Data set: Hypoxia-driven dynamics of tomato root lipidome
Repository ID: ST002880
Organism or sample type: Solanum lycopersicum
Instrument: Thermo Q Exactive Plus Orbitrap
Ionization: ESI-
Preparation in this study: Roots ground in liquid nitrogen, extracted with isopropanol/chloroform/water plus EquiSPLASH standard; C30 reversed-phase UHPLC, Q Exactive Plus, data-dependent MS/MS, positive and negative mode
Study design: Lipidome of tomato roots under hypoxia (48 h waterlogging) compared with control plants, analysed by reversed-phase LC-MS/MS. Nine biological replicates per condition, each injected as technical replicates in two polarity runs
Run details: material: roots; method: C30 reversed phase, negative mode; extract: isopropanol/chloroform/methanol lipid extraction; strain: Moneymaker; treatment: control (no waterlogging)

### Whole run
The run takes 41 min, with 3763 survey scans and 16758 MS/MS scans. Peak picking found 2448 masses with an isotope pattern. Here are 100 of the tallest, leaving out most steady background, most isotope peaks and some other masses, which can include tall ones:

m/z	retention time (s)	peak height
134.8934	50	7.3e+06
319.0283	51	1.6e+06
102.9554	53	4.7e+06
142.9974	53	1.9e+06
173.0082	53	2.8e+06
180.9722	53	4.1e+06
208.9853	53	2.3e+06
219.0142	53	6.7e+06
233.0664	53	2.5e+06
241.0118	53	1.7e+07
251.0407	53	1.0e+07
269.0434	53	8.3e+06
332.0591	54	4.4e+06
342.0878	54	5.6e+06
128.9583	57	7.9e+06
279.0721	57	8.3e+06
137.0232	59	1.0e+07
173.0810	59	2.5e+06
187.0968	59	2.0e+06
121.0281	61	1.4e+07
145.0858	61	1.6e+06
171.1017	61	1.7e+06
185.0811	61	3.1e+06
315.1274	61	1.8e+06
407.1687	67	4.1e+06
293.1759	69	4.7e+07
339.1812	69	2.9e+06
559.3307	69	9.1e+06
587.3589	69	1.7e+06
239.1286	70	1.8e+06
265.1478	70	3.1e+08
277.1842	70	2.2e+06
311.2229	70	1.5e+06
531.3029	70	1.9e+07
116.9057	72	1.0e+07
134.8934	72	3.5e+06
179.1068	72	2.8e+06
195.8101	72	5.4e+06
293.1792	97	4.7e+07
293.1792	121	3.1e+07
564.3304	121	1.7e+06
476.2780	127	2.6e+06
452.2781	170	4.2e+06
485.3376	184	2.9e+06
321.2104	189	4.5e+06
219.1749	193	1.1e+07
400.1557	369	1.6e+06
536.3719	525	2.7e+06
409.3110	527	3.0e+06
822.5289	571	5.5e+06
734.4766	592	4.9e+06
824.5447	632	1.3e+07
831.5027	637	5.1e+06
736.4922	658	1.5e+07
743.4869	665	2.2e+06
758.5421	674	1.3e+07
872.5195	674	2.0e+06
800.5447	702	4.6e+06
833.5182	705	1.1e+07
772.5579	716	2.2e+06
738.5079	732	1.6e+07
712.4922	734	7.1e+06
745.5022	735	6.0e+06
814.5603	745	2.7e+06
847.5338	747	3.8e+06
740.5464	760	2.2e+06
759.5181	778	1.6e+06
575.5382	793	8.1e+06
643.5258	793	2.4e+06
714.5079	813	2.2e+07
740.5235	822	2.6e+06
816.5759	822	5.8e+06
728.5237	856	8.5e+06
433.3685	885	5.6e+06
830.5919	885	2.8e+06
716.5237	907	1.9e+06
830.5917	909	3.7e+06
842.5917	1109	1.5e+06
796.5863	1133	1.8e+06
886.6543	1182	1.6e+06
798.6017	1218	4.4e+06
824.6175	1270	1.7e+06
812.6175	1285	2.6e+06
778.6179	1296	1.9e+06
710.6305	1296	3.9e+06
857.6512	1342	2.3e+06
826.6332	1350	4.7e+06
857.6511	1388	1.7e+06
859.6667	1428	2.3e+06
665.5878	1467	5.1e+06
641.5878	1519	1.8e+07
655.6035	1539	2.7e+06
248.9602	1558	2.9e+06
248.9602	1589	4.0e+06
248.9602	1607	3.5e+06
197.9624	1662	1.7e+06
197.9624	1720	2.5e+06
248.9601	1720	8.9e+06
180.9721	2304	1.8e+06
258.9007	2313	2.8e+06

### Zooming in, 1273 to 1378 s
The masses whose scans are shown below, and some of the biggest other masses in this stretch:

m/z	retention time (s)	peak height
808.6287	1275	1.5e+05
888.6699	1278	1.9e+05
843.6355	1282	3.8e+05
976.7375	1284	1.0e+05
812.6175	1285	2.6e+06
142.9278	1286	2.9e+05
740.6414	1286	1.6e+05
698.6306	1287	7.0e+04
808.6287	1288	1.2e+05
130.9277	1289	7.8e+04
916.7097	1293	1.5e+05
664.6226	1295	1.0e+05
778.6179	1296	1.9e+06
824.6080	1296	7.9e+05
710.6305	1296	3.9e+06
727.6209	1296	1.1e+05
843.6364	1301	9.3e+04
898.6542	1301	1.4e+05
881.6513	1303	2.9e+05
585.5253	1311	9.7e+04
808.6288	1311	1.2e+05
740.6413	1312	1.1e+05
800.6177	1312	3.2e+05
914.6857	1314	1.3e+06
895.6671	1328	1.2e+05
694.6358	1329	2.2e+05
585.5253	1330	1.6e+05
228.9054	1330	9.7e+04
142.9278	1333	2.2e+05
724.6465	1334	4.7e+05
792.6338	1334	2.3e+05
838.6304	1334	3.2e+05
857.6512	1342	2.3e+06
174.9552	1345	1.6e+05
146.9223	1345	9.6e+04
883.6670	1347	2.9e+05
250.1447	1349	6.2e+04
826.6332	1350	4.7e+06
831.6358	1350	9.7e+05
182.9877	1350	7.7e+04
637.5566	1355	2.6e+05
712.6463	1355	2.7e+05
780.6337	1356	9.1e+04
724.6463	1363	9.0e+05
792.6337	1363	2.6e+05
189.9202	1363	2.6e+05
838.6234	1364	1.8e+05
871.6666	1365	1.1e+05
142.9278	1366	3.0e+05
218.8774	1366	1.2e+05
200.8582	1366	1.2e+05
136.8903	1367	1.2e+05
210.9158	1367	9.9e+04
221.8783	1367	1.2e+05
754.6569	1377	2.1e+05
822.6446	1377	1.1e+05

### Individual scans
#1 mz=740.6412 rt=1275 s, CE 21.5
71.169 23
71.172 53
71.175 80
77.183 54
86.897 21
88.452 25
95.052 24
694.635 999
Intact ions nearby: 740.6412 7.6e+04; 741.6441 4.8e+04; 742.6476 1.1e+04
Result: The ion is C44H86NO7-. Confidence 0.92. Likely class: Sphingolipids.
Annotated peaks:
m/z 694.635 C43H84NO5- loss of CH2O2

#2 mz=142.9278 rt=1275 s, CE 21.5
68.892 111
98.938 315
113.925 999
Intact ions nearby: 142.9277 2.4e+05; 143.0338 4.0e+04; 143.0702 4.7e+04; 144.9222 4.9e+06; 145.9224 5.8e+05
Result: Reads as inorganic or metal-containing ion. Confidence 0.80.

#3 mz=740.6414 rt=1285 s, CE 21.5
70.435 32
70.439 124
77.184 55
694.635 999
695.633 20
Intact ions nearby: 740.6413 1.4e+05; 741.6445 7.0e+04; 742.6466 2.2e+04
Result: The ion is C44H86NO7-. Confidence 0.95. Likely class: Sphingolipids. A better scan would help confirm this.
Annotated peaks:
m/z 694.635 C43H84NO5- loss of CH2O2

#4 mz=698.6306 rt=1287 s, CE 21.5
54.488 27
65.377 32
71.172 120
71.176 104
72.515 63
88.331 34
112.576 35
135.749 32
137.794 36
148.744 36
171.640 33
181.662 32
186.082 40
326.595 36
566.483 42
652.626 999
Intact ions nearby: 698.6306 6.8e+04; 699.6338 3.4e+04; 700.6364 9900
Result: The ion is C42H84NO6-. Confidence 0.93. Likely class: Sphingolipids.
Annotated peaks:
m/z 652.626 C41H82NO4- loss of CH2O2

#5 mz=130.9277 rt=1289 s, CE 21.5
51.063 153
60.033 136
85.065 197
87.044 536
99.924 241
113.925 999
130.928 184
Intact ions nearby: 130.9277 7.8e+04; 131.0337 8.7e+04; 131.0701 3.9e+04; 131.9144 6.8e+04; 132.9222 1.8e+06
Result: Reads as inorganic or metal-containing ion. Confidence 0.80. The spectrum may be mixed.

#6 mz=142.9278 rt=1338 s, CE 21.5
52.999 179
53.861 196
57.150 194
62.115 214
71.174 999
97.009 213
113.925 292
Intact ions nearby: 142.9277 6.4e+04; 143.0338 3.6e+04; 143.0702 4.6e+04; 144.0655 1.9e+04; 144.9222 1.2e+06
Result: Reads as inorganic or metal-containing ion. A better scan would help confirm this. Confidence 0.78. The spectrum may be mixed.

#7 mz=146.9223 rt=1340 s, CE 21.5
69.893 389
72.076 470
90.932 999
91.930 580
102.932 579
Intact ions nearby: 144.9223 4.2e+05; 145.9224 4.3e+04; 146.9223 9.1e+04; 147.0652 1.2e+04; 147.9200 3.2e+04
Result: Reads as inorganic or metal-containing ion. Confidence 0.65.

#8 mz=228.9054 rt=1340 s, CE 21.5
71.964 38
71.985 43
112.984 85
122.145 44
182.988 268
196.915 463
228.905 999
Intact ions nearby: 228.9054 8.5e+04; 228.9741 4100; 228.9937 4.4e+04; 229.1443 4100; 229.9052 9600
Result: Reads as inorganic or metal-containing ion. Confidence 0.80.

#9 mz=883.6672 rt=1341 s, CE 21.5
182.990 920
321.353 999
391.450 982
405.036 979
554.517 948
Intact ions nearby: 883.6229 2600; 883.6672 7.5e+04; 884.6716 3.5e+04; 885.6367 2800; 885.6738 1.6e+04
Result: Tentative composition C54H91O9-. A better scan would help confirm this.

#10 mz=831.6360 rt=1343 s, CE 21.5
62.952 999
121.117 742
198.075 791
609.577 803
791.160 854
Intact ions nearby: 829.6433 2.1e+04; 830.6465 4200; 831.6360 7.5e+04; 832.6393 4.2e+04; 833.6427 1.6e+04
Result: Tentative composition C50H87O9-. A better scan would help confirm this. Some main peaks are unassigned, so the spectrum may be mixed.

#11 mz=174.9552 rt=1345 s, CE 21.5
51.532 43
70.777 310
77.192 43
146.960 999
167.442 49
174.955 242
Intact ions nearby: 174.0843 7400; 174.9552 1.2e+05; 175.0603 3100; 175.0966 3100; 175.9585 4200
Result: Reads as inorganic or metal-containing ion. A better scan would help confirm this. Confidence 0.78.

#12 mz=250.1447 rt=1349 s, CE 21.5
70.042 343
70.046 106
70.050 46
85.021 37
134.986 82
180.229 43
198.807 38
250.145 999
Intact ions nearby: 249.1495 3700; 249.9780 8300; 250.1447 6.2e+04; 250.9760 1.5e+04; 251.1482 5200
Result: Reads as inorganic or metal-containing ion. A better scan would help confirm this. Confidence 0.78.

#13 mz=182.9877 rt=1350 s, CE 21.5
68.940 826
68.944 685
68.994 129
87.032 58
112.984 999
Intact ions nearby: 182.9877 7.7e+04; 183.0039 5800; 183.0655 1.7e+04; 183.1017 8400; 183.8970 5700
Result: Reads as inorganic or metal-containing ion. A better scan would help confirm this. Confidence 0.78.

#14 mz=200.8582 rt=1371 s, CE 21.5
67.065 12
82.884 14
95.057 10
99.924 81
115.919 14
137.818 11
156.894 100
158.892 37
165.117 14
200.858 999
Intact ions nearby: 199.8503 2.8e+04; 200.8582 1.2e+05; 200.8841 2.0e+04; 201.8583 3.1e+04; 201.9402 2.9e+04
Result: Reads as inorganic or metal-containing ion. Confidence 0.80.

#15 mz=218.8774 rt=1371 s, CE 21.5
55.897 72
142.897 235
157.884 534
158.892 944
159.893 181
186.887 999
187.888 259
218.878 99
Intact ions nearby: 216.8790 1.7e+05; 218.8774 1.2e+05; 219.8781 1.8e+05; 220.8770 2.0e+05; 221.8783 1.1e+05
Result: Reads as inorganic or metal-containing ion. Confidence 0.80.

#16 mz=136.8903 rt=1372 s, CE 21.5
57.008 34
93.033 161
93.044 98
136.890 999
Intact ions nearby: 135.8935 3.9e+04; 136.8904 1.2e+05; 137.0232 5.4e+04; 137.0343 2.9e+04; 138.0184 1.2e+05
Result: Reads as inorganic or metal-containing ion. A better scan would help confirm this. Confidence 0.78.

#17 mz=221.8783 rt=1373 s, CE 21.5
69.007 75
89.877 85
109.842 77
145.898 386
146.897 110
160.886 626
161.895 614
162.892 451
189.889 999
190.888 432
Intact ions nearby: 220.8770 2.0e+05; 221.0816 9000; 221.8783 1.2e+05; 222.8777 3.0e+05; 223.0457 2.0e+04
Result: Reads as inorganic or metal-containing ion. Confidence 0.80.

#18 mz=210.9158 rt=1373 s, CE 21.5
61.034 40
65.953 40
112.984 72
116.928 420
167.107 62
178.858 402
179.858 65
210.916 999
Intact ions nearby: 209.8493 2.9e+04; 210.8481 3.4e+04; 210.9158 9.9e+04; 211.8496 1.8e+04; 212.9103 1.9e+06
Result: Reads as inorganic or metal-containing ion. Confidence 0.80.

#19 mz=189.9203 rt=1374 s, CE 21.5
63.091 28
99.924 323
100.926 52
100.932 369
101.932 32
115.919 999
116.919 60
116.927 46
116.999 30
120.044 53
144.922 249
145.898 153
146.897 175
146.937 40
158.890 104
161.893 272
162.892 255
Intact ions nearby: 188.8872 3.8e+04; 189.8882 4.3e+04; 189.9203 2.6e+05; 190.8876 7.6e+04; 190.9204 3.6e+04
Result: Reads as inorganic or metal-containing ion. Confidence 0.80.

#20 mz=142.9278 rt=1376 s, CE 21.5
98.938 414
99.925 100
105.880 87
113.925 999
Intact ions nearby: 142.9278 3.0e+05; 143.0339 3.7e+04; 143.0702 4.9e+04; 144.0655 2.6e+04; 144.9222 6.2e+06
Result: Reads as inorganic or metal-containing ion. Confidence 0.80.

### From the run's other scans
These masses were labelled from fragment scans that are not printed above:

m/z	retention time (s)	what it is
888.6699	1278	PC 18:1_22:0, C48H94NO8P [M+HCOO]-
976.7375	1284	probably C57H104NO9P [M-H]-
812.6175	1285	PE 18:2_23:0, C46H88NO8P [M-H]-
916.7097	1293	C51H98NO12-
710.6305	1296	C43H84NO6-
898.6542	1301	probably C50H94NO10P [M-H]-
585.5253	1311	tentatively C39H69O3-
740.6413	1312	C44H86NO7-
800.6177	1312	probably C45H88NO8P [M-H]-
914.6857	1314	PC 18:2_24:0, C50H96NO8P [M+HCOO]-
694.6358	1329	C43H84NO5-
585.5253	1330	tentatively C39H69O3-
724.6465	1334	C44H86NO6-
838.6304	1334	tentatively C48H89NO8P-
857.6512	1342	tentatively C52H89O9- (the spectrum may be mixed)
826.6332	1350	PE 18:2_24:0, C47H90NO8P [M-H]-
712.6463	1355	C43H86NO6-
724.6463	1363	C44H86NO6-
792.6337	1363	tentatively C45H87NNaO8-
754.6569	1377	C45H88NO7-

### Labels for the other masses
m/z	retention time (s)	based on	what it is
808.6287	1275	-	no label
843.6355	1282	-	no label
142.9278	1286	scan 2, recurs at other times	probably an inorganic or metal-containing ion (perhaps background, or a peak's tail)
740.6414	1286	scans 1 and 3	C44H86NO7-
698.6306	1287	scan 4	C42H84NO6-
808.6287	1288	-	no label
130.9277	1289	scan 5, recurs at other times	probably an inorganic or metal-containing ion (perhaps background, or a peak's tail)
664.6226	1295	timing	probably [M-H]- of the molecule that gives 710.6305 (C42H83NO4)
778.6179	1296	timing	probably [M+HCOO+HCOONa]- of the molecule that gives 710.6305 (C42H83NO4)
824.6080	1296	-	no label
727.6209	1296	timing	probably [M+NO3]- of the molecule that gives 710.6305 (C42H83NO4)
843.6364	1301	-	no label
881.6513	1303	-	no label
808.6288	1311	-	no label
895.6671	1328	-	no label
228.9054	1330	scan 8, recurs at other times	probably an inorganic or metal-containing ion (perhaps background, or a peak's tail)
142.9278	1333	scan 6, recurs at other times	probably an inorganic or metal-containing ion (perhaps background, or a peak's tail)
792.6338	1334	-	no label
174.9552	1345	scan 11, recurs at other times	probably an inorganic or metal-containing ion (perhaps background, or a peak's tail)
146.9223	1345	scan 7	probably an inorganic or metal-containing ion
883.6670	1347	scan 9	tentatively C54H91O9-
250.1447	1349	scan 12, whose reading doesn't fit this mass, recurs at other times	no label (perhaps background, or a peak's tail)
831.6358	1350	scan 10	tentatively C50H87O9- (the spectrum may be mixed)
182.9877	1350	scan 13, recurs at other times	probably an inorganic or metal-containing ion (perhaps background, or a peak's tail)
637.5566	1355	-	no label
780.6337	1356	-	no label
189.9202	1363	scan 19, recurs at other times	probably an inorganic or metal-containing ion (perhaps background, or a peak's tail)
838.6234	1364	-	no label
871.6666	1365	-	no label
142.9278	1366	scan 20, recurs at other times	probably an inorganic or metal-containing ion (perhaps background, or a peak's tail)
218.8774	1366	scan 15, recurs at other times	probably an inorganic or metal-containing ion (perhaps background, or a peak's tail)
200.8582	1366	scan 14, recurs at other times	probably an inorganic or metal-containing ion (perhaps background, or a peak's tail)
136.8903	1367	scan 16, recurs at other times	probably an inorganic or metal-containing ion (perhaps background, or a peak's tail)
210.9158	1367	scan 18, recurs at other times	probably an inorganic or metal-containing ion (perhaps background, or a peak's tail)
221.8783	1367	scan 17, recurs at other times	probably an inorganic or metal-containing ion (perhaps background, or a peak's tail)
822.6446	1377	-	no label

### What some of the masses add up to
- At 1296 s, 4 masses probably come from one molecule, C42H83NO4: 710.6305 [M+HCOO]-, 664.6226 [M-H]-, 727.6209 [M+NO3]- and 778.6179 [M+HCOO+HCOONa]-.